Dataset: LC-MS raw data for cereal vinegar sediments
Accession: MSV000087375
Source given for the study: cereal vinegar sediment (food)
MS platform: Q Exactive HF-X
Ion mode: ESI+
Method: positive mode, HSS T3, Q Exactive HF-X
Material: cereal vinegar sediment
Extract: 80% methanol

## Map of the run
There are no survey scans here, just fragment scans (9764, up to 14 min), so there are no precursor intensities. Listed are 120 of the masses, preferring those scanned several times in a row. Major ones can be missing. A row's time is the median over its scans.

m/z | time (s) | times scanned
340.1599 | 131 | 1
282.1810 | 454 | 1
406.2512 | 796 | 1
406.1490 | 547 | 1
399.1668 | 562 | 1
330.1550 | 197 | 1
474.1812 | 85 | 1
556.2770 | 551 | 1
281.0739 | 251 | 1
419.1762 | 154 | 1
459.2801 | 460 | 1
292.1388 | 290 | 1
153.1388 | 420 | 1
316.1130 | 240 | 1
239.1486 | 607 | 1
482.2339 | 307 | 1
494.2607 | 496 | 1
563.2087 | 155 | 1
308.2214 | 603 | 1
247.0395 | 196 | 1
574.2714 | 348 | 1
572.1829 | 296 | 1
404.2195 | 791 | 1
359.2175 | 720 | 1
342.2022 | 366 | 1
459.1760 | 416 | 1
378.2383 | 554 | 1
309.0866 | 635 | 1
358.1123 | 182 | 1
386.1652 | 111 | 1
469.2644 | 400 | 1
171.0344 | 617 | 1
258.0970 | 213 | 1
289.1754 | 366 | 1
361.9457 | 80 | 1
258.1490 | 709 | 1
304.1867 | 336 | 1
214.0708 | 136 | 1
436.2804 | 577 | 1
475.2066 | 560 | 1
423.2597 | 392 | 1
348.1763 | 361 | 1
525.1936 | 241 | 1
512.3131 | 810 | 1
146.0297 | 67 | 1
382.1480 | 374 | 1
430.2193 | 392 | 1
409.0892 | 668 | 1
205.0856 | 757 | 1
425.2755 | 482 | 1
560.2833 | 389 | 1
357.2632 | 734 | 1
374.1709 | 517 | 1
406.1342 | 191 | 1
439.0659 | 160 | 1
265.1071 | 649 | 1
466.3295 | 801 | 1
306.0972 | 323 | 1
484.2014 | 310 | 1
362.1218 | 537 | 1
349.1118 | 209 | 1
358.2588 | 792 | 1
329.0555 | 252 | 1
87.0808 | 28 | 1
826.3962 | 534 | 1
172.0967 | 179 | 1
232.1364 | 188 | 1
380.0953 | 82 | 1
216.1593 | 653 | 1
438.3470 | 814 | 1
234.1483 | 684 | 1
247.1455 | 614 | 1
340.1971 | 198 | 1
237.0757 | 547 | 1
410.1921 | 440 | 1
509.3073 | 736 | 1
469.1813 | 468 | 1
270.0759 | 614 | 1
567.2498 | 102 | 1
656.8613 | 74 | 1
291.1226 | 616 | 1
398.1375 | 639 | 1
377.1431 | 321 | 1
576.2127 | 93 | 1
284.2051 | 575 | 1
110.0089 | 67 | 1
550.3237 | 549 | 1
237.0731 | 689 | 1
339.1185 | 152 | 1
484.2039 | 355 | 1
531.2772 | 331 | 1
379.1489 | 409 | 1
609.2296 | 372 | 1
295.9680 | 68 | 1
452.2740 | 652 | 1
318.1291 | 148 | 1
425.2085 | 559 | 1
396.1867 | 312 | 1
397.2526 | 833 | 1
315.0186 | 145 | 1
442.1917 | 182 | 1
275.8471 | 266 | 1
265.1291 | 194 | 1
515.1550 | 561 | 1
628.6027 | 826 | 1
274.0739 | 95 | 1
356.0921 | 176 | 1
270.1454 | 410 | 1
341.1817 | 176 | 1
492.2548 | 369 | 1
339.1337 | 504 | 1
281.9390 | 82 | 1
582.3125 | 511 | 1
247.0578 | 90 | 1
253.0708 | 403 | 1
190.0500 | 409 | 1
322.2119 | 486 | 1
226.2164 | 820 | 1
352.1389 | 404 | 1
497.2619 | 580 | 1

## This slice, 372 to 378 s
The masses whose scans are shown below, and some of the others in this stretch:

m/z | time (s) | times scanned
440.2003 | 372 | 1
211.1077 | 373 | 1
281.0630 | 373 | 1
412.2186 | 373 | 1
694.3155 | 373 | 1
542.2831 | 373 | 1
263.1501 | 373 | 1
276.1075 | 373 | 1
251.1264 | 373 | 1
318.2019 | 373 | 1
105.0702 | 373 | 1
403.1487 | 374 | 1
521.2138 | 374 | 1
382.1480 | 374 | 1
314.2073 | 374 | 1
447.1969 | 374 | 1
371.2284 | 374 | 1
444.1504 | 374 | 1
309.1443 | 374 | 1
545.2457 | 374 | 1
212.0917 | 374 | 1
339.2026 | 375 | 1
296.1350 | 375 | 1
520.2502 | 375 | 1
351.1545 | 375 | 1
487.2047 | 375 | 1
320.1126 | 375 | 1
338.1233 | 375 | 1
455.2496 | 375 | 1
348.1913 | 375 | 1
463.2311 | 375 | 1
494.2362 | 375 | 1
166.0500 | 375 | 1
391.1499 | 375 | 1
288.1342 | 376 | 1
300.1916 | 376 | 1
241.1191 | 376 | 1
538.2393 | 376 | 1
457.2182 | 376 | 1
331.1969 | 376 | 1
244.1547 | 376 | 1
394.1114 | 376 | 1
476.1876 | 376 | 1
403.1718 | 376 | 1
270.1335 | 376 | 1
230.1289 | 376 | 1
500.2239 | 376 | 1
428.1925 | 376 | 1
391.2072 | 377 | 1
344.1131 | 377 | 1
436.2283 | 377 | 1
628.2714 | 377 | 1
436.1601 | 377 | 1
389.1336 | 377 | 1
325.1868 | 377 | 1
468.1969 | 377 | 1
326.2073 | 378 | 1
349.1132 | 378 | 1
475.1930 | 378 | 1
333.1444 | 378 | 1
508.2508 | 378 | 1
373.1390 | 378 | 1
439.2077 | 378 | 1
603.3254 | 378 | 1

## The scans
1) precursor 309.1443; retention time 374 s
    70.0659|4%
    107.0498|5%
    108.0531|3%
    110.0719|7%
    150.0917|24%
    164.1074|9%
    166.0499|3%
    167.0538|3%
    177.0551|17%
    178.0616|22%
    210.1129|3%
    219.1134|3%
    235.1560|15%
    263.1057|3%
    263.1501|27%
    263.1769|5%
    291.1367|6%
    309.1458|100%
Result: Ion formula probably C15H21N2O5+.

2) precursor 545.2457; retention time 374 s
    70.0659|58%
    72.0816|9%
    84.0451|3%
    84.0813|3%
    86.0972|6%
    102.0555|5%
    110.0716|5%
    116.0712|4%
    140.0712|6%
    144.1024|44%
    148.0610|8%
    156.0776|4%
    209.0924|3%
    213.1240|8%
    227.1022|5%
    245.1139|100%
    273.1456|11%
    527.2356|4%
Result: Fragments with one fitting formula: 148.0610 C5H10NO4+, 144.1024 C7H14NO2+, 140.0712 C7H10NO2+, 110.0716 C5H8N3+, 86.0972 C5H12N+, 72.0816 C4H10N+, 70.0659 C4H8N+.

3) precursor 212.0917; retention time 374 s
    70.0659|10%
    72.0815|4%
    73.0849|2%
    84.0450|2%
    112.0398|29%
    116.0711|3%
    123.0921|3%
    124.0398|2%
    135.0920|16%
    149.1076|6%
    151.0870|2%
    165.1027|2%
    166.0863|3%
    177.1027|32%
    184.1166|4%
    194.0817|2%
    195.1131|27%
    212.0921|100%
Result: The ion is C10H14NO4+. May be an in-source fragment.

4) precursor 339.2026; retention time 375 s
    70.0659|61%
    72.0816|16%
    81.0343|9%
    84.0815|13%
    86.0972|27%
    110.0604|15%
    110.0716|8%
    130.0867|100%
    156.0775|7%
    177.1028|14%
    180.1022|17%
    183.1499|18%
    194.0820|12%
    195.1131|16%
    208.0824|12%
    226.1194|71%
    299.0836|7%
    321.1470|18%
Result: Ion formula probably C16H27N4O4+. Estimated probability 0.84.
Fragment ions: 70.0659 = C4H8N+; 72.0816 = C4H10N+; 81.0343 = C5H5O+; 84.0815 = C5H10N+; 86.0972 = C5H12N+; 110.0604 = C6H8NO+; 110.0716 = C5H8N3+; 130.0867 = C6H12NO2+; 156.0775 = C6H10N3O2+ loss of C10H17NO2; 177.1028 = C10H13N2O+ loss of C6H14N2O3; 180.1022 = C10H14NO2+ loss of C6H13N3O2; 183.1499 = C10H19N2O+ loss of C6H8N2O3; 194.0820 = C10H12NO3+ loss of C6H15N3O; 195.1131 = C10H15N2O2+ loss of C6H12N2O2; 226.1194 = C10H16N3O3+ loss of C6H11NO

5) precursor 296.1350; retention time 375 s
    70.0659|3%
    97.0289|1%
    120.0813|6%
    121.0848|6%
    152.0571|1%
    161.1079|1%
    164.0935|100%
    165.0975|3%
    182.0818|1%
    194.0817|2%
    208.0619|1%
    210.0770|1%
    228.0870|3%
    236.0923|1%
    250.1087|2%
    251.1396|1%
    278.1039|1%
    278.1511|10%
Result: C12H18N5O4+; most likely C12H17N5O4 as [M+H]+. No structure assigned. Estimated probability 0.95.
Candidates for C12H17N5O4 [M+H]+, with the chance of each: N6,N6-Dimethyladenosine, CN(C)c1ncnc2c1ncn2C1OC(CO)C(O)C1O 11%; n6-ethyladenosine, CCNc1ncnc2c1ncn2C1OC(CO)C(O)C1O 7%; something else 82%
Fragment ions: 120.0813 = C8H10N+ loss of C4H8N4O4; 164.0935 = C7H10N5+ loss of C5H8O4

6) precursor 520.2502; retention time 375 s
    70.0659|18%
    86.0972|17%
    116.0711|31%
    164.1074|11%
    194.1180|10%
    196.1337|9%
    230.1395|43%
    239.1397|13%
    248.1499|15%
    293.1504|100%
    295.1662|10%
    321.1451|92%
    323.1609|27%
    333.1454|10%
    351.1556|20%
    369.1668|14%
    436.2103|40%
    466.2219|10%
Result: Ion formula probably C22H38N3O11+. A better scan would help confirm this. Estimated probability 0.61.
Fragment ions: 70.0659 = C4H8N+; 86.0972 = C5H12N+; 116.0711 = C5H10NO2+; 164.1074 = C10H14NO+; 194.1180 = C11H16NO2+; 196.1337 = C11H18NO2+; 230.1395 = C11H20NO4+; 239.1397 = C12H19N2O3+; 248.1499 = C11H22NO5+; 293.1504 = C15H21N2O4+; 295.1662 = C15H23N2O4+; 323.1609 = C16H23N2O5+ loss of C6H15NO6; 369.1668 = C17H25N2O7+ loss of C5H13NO4; 436.2103 = C21H30N3O7+; 466.2219 = C22H32N3O8+ loss of 3 H2O

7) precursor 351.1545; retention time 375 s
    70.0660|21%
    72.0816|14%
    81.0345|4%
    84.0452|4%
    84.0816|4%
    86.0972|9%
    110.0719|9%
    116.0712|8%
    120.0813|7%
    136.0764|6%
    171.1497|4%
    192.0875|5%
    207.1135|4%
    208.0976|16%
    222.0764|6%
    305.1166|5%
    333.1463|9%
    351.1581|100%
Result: C17H23N2O6+; most likely C17H22N2O6 as [M+H]+. No structure assigned. Estimated probability 0.82.
Fragment ions: 70.0660 = C4H8N+; 72.0816 = C4H10N+; 81.0345 = C5H5O+; 84.0452 = C4H6NO+; 84.0816 = C5H10N+; 86.0972 = C5H12N+; 116.0712 = C5H10NO2+; 120.0813 = C8H10N+; 136.0764 = C8H10NO+; 171.1497 = C9H19N2O+ loss of C8H4O5; 192.0875 = C7H14NO5+ loss of C10H9NO; 207.1135 = C11H15N2O2+ loss of C6H8O4; 208.0976 = C11H14NO3+ loss of C6H9NO3; 222.0764 = C11H12NO4+ loss of C6H11NO2; 333.1463 = C17H21N2O5+ loss of H2O; 351.1581 = precursor

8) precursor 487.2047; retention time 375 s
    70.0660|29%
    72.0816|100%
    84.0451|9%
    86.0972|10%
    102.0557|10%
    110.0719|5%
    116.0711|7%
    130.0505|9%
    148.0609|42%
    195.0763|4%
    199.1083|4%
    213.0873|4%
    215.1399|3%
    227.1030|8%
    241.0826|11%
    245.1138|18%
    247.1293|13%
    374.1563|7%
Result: Fragments with one fitting formula: 130.0505 C5H8NO3+, 116.0711 C5H10NO2+, 102.0557 C4H8NO2+, 86.0972 C5H12N+, 84.0451 C4H6NO+, 72.0816 C4H10N+, 70.0660 C4H8N+.

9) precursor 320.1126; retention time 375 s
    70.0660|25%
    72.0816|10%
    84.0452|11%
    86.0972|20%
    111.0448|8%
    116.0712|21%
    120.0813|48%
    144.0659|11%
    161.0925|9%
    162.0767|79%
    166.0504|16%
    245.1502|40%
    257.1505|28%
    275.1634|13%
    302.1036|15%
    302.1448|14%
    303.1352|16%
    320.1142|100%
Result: Ion formula probably C16H18NO6+. Estimated probability 0.68.
Fragment ions: 70.0660 = C4H8N+; 72.0816 = C4H10N+; 84.0452 = C4H6NO+; 86.0972 = C5H12N+; 111.0448 = C6H7O2+; 116.0712 = C5H10NO2+; 120.0813 = C8H10N+; 144.0659 = C6H10NO3+ loss of C10H8O3; 162.0767 = C6H12NO4+ loss of C10H6O2; 166.0504 = C8H8NO3+ loss of C8H10O3; 302.1036 = C16H16NO5+ loss of H2O; 320.1142 = precursor

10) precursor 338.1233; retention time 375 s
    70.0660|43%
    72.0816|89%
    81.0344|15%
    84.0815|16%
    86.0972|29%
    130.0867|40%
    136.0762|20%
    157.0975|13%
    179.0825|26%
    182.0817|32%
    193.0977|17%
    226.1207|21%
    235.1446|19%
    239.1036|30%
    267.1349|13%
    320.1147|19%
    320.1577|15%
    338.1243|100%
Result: Ion formula probably C16H20NO7+. This ion alone may not settle the call. Estimated probability 0.60.
Fragment ions: 70.0660 = C4H8N+; 72.0816 = C4H10N+; 81.0344 = C5H5O+; 84.0815 = C5H10N+; 86.0972 = C5H12N+; 130.0867 = C6H12NO2+; 136.0762 = C8H10NO+; 182.0817 = C9H12NO3+ loss of C7H8O4; 226.1207 = C12H18O4+•; 320.1147 = C16H18NO6+ loss of H2O; 338.1243 = precursor

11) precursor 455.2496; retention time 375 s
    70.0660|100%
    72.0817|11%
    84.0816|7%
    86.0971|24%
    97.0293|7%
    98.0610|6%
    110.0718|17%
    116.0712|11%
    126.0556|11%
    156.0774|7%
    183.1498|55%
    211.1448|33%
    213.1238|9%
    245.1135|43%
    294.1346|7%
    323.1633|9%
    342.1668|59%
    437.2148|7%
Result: C21H35N4O7+; most likely C21H34N4O7 as [M+H]+. No structure assigned. Estimated probability 1.00.
Fragment ions: 70.0660 = C4H8N+; 72.0817 = C4H10N+; 84.0816 = C5H10N+; 86.0971 = C5H12N+; 97.0293 = C5H5O2+; 98.0610 = C5H8NO+; 110.0718 = C5H8N3+; 116.0712 = C5H10NO2+; 126.0556 = C6H8NO2+; 156.0774 = C6H10N3O2+; 183.1498 = C10H19N2O+; 211.1448 = C11H19N2O2+; 213.1238 = C10H17N2O3+; 245.1135 = C10H17N2O5+; 294.1346 = C15H20NO5+ loss of C6H15N3O2; 342.1668 = C15H24N3O6+ loss of C6H11NO

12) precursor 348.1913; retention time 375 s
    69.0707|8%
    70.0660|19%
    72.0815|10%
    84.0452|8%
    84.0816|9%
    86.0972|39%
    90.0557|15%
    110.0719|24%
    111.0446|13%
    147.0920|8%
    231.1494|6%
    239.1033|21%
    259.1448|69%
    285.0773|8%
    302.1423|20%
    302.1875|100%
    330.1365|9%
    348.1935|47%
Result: Ion formula probably C18H26N3O4+. Estimated probability 0.84.
Fragment ions: 69.0707 = C5H9+; 70.0660 = C4H8N+; 72.0815 = C4H10N+; 84.0452 = C4H6NO+; 84.0816 = C5H10N+; 86.0972 = C5H12N+; 90.0557 = C3H8NO2+; 110.0719 = C5H8N3+; 111.0446 = C6H7O2+; 147.0920 = C9H11N2+; 231.1494 = C14H19N2O+ loss of C4H7NO3; 239.1033 = C11H15N2O4+ loss of C7H11N; 259.1448 = C15H19N2O2+ loss of C3H7NO2; 302.1875 = C17H24N3O2+ loss of CH2O2; 348.1935 = precursor

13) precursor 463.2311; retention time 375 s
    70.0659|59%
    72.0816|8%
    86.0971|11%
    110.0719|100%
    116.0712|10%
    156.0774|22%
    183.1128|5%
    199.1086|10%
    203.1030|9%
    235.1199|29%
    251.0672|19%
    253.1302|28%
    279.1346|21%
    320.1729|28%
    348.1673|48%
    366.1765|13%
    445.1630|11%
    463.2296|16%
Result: Fragments with one fitting formula: 156.0774 C6H10N3O2+, 116.0712 C5H10NO2+, 110.0719 C5H8N3+, 86.0971 C5H12N+, 72.0816 C4H10N+, 70.0659 C4H8N+. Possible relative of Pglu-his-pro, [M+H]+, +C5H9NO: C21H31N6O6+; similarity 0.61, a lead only.

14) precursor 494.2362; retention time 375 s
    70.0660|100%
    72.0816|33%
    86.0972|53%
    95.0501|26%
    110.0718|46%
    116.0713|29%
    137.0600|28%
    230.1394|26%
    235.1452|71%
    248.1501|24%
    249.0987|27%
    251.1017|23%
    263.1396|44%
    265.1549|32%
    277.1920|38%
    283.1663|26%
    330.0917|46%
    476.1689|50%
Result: Fragments with one fitting formula: 116.0713 C5H10NO2+, 110.0718 C5H8N3+, 95.0501 C6H7O+, 86.0972 C5H12N+, 72.0816 C4H10N+, 70.0660 C4H8N+.

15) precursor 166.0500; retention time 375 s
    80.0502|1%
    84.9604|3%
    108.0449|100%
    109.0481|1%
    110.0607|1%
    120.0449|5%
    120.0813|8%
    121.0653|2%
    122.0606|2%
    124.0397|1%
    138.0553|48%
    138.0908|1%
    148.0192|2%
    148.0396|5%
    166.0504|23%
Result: The ion is C8H8NO3+. Estimated probability 0.99.
Fragment ions: 108.0449 = C6H6NO+ loss of C2H2O2; 120.0449 = C7H6NO+ loss of CH2O2; 138.0553 = C7H8NO2+ loss of CO; 148.0396 = C8H6NO2+ loss of H2O; 166.0504 = precursor

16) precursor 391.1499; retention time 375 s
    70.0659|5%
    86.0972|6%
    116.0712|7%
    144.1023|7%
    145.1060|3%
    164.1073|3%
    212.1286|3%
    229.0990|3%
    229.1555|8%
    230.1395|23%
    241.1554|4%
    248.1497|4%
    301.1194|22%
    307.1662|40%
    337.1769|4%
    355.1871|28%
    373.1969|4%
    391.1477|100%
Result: Fragments with one fitting formula: 164.1073 C10H14NO+, 144.1023 C7H14NO2+, 116.0712 C5H10NO2+, 86.0972 C5H12N+, 70.0659 C4H8N+.

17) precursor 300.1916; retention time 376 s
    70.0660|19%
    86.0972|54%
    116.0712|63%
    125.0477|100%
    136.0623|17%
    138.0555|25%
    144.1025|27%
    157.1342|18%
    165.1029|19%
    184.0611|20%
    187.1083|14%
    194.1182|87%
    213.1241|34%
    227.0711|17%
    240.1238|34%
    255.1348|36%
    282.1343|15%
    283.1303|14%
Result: C14H26N3O4+; most likely C14H25N3O4 as [M+H]+. No structure assigned. Estimated probability 0.84.
Fragment ions: 70.0660 = C4H8N+; 86.0972 = C5H12N+; 116.0712 = C5H10NO2+ loss of C9H16N2O2; 125.0477 = C6H7NO2+•; 138.0555 = C7H8NO2+ loss of C7H18N2O2; 144.1025 = C7H14NO2+ loss of C7H12N2O2; 157.1342 = C8H17N2O+ loss of C6H9NO3; 165.1029 = C9H13N2O+ loss of C5H13NO3; 184.0611 = C8H10NO4+ loss of C6H16N2; 187.1083 = C8H15N2O3+ loss of C6H11NO; 194.1182 = C11H16NO2+ loss of C3H10N2O2; 213.1241 = C10H17N2O3+ loss of C4H9NO; 240.1238 = C12H18NO4+ loss of C2H8N2; 255.1348 = C12H19N2O4+ loss of C2H7N

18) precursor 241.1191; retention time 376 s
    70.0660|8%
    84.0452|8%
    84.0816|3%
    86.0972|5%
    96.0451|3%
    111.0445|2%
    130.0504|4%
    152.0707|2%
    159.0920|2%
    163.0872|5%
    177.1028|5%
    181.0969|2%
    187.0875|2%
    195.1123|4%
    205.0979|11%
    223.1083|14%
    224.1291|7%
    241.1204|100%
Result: Ion formula probably C11H17N2O4+. A better scan would help confirm this. Estimated probability 0.62.
Fragment ions: 70.0660 = C4H8N+ loss of C7H9NO4; 84.0452 = C4H6NO+ loss of C7H11NO3; 84.0816 = C5H10N+ loss of C6H7NO4; 86.0972 = C5H12N+ loss of C6H5NO4; 96.0451 = C5H6NO+ loss of C6H11NO3; 111.0445 = C6H7O2+ loss of C5H10N2O2; 130.0504 = C5H8NO3+ loss of C6H9NO; 152.0707 = C8H10NO2+ loss of C3H7NO2; 159.0920 = C10H11N2+; 163.0872 = C9H11N2O+ loss of C2H6O3; 177.1028 = C10H13N2O+ loss of CH2O2 + H2O; 187.0875 = C11H11N2O+ loss of 3 H2O; 205.0979 = C11H13N2O2+ loss of 2 H2O; 223.1083 = C11H15N2O3+ loss of H2O; 241.1204 = precursor

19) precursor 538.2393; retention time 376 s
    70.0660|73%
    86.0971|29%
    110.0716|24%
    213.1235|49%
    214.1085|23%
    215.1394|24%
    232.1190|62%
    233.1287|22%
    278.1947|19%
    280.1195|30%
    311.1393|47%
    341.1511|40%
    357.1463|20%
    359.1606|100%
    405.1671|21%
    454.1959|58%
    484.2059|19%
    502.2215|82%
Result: C25H36N3O10+; most likely C25H35N3O10 as [M+H]+. No structure assigned. Estimated probability 0.96.
Candidates for C25H35N3O10 [M+H]+, with the chance of each: O=C(CN1CCCC1C(=O)NC(Cc1ccc(O)cc1)C(=O)N1CCCC1C(=O)O)C(O)C(O)C(O)CO (in silico) 8%; O=C(CNC(Cc1ccc(O)cc1)C(=O)N1CCCC1C(=O)N1CCCC1C(=O)O)C(O)C(O)C(O)CO (in silico) 3%; something else 89%
Fragment ions: 70.0660 = C4H8N+; 86.0971 = C5H12N+; 110.0716 = C5H8N3+; 213.1235 = C10H17N2O3+; 214.1085 = C10H16NO4+; 215.1394 = C10H19N2O3+; 232.1190 = C10H18NO5+; 233.1287 = C13H17N2O2+; 280.1195 = C14H18NO5+; 311.1393 = C18H19N2O3+; 341.1511 = C19H21N2O4+ loss of C6H15NO6; 357.1463 = C19H21N2O5+ loss of C6H15NO5; 359.1606 = C19H23N2O5+ loss of C6H13NO5; 405.1671 = C20H25N2O7+ loss of C5H11NO3; 454.1959 = C21H30N2O9+•; 484.2059 = C22H32N2O10+•; 502.2215 = C25H32N3O8+ loss of 2 H2O

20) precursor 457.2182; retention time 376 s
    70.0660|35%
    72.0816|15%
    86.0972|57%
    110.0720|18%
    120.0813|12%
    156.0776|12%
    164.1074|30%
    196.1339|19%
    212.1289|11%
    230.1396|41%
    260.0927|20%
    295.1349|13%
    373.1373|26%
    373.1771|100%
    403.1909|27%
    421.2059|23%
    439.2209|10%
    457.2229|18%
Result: Ion formula probably C21H33N2O9+. Estimated probability 0.64.
Candidates for C21H32N2O9 [M+H]+, with the chance of each: CCC(C)C(NC1(CO)OCC(O)C(O)C1O)C(=O)NC(Cc1ccc(O)cc1)C(=O)O 10%; something else 90%
Fragment ions: 70.0660 = C4H8N+; 72.0816 = C4H10N+; 86.0972 = C5H12N+; 120.0813 = C8H10N+; 164.1074 = C10H14NO+; 196.1339 = C11H18NO2+; 212.1289 = C11H18NO3+; 230.1396 = C11H20NO4+; 295.1349 = C19H19O3+; 373.1373 = C16H23NO9+•; 373.1771 = C20H25N2O5+; 457.2229 = precursor

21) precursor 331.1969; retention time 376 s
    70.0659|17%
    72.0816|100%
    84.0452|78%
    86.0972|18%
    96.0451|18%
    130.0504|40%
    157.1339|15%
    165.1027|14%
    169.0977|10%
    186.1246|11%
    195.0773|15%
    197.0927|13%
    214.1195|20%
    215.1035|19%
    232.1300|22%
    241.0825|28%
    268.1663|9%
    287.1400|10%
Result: Fragments with one fitting formula: 169.0977 C8H13N2O2+, 165.1027 C9H13N2O+, 157.1339 C8H17N2O+, 130.0504 C5H8NO3+, 96.0451 C5H6NO+, 86.0972 C5H12N+, 84.0452 C4H6NO+, 72.0816 C4H10N+, 70.0659 C4H8N+.

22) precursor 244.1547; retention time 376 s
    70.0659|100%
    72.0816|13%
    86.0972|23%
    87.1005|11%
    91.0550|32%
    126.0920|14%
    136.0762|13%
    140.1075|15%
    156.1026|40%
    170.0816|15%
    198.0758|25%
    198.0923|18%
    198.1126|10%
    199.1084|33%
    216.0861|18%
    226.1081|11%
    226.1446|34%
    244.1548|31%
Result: The ion is C12H22NO4+. Estimated probability 0.97.
Fragment ions: 70.0659 = C4H8N+ loss of C8H14O4; 72.0816 = C4H10N+ loss of C8H12O4; 86.0972 = C5H12N+ loss of C7H10O4; 91.0550 = C7H7+; 126.0920 = C7H12NO+ loss of C5H10O3; 140.1075 = C8H14NO+ loss of C4H8O3; 156.1026 = C8H14NO2+ loss of C4H8O2; 170.0816 = C8H12NO3+ loss of C4H10O; 198.1126 = C10H16NO3+ loss of C2H6O; 226.1446 = C12H20NO3+ loss of H2O; 244.1548 = precursor

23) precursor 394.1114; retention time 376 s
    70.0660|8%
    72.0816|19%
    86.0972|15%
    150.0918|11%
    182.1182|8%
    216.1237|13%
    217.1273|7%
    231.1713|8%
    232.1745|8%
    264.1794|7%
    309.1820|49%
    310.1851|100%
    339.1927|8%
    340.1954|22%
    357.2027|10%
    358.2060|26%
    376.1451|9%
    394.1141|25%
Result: Fragments with one fitting formula: 150.0918 C9H12NO+, 86.0972 C5H12N+, 72.0816 C4H10N+, 70.0660 C4H8N+.

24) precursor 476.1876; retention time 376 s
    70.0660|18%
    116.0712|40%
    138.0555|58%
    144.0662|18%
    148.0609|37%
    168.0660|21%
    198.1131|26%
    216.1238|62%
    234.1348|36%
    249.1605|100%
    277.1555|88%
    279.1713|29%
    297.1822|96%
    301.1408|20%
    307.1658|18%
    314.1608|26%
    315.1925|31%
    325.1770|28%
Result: Fragments with one fitting formula: 168.0660 C8H10NO3+, 144.0662 C6H10NO3+, 138.0555 C7H8NO2+, 116.0712 C5H10NO2+, 70.0660 C4H8N+. Ranked ion formulas (unconfirmed): C20H34N3O6S2+, score 0.44; C19H30N3O11+, score 0.26.

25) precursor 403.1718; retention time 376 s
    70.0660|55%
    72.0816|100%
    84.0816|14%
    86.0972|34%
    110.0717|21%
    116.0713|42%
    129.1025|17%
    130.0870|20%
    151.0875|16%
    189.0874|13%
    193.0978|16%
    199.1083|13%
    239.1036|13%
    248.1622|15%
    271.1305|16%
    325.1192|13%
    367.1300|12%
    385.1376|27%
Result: Precursor loses C5H8O4 to 271.1305. Fragments with one fitting formula: 151.0875 C8H11N2O+, 130.0870 C6H12NO2+, 129.1025 C6H13N2O+, 116.0713 C5H10NO2+, 110.0717 C5H8N3+, 86.0972 C5H12N+, 84.0816 C5H10N+, 72.0816 C4H10N+, 70.0660 C4H8N+. Ranked ion formulas (unconfirmed): C18H23N6O5+, score 0.30.

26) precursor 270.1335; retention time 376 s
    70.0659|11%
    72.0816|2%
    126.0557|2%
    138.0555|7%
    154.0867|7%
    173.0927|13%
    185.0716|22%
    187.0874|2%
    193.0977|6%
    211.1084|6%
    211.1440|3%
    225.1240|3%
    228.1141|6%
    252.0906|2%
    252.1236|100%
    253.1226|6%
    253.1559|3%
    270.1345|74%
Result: Ion formula probably C13H20NO5+. Estimated probability 0.54.
Fragment ions: 70.0659 = C4H8N+; 138.0555 = C7H8NO2+ loss of C6H12O3; 154.0867 = C8H12NO2+ loss of C5H8O3; 252.1236 = C13H18NO4+ loss of H2O; 270.1345 = precursor

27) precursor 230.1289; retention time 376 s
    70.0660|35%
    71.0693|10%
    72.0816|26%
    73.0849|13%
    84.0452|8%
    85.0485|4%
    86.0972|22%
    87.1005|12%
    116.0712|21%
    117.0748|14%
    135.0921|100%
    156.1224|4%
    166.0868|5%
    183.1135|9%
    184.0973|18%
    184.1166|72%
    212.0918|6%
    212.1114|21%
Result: Fragments with one fitting formula: 135.0921 C8H11N2+, 86.0972 C5H12N+, 84.0452 C4H6NO+, 72.0816 C4H10N+, 70.0660 C4H8N+.

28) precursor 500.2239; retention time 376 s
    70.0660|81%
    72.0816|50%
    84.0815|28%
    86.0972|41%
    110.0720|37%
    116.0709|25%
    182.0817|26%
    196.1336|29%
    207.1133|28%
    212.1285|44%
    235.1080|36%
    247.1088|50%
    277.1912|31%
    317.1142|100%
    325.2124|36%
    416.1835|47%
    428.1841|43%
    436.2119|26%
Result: Fragments with one fitting formula: 116.0709 C5H10NO2+, 110.0720 C5H8N3+, 86.0972 C5H12N+, 84.0815 C5H10N+, 72.0816 C4H10N+, 70.0660 C4H8N+.

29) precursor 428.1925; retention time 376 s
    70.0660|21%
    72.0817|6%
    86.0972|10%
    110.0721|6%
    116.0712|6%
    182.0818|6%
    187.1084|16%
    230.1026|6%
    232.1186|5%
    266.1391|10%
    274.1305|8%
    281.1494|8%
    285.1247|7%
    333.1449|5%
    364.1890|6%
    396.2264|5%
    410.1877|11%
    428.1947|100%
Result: Fragments with one fitting formula: 116.0712 C5H10NO2+, 110.0721 C5H8N3+, 86.0972 C5H12N+, 70.0660 C4H8N+.

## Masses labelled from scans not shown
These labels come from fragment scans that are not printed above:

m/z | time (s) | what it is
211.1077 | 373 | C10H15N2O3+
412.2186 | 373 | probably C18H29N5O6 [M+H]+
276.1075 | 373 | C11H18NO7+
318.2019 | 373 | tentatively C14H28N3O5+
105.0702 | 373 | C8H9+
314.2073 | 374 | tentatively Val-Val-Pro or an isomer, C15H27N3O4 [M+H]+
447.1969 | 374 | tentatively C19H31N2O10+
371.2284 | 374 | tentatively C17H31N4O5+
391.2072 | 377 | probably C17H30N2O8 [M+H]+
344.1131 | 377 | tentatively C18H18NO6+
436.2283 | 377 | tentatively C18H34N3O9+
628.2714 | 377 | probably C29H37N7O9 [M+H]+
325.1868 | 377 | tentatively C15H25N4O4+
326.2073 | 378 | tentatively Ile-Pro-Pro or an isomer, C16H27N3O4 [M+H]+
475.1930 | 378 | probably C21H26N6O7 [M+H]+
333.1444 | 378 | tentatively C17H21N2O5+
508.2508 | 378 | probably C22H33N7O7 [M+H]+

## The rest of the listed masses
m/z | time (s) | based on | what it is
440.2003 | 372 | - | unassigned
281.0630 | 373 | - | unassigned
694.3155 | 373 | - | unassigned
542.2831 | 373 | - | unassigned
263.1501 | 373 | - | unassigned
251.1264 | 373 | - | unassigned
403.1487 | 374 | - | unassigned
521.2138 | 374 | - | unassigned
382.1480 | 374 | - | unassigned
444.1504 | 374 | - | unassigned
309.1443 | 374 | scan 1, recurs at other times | tentatively C15H21N2O5+ (perhaps background, or a peak's tail)
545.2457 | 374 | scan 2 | unassigned
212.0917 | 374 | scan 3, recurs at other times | probably C10H14NO4+ (perhaps background, or a peak's tail)
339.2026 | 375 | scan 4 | tentatively C16H27N4O4+
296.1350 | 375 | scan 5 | probably C12H17N5O4 [M+H]+
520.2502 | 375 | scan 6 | tentatively C22H38N3O11+
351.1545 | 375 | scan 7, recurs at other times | probably C17H22N2O6 [M+H]+ (perhaps background, or a peak's tail)
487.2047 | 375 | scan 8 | unassigned
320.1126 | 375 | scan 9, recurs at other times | tentatively C16H18NO6+ (perhaps background, or a peak's tail)
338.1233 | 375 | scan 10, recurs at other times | tentatively C16H20NO7+ (perhaps background, or a peak's tail)
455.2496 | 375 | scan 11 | probably C21H34N4O7 [M+H]+
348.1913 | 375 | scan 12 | tentatively C18H26N3O4+
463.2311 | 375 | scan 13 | unassigned
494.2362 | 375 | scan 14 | unassigned
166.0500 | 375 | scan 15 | C8H8NO3+
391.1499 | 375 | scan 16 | unassigned
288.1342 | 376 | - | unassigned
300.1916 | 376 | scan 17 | probably C14H25N3O4 [M+H]+
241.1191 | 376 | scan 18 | tentatively C11H17N2O4+
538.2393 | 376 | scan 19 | probably C25H35N3O10 [M+H]+
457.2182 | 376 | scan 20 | tentatively C21H33N2O9+
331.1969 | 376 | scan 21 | unassigned
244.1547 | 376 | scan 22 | C12H22NO4+
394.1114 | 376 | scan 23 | unassigned
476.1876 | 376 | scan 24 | unassigned
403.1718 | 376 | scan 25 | unassigned
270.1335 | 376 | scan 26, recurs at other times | tentatively C13H20NO5+ (perhaps background, or a peak's tail)
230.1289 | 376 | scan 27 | unassigned
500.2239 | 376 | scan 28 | unassigned
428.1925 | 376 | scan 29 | unassigned
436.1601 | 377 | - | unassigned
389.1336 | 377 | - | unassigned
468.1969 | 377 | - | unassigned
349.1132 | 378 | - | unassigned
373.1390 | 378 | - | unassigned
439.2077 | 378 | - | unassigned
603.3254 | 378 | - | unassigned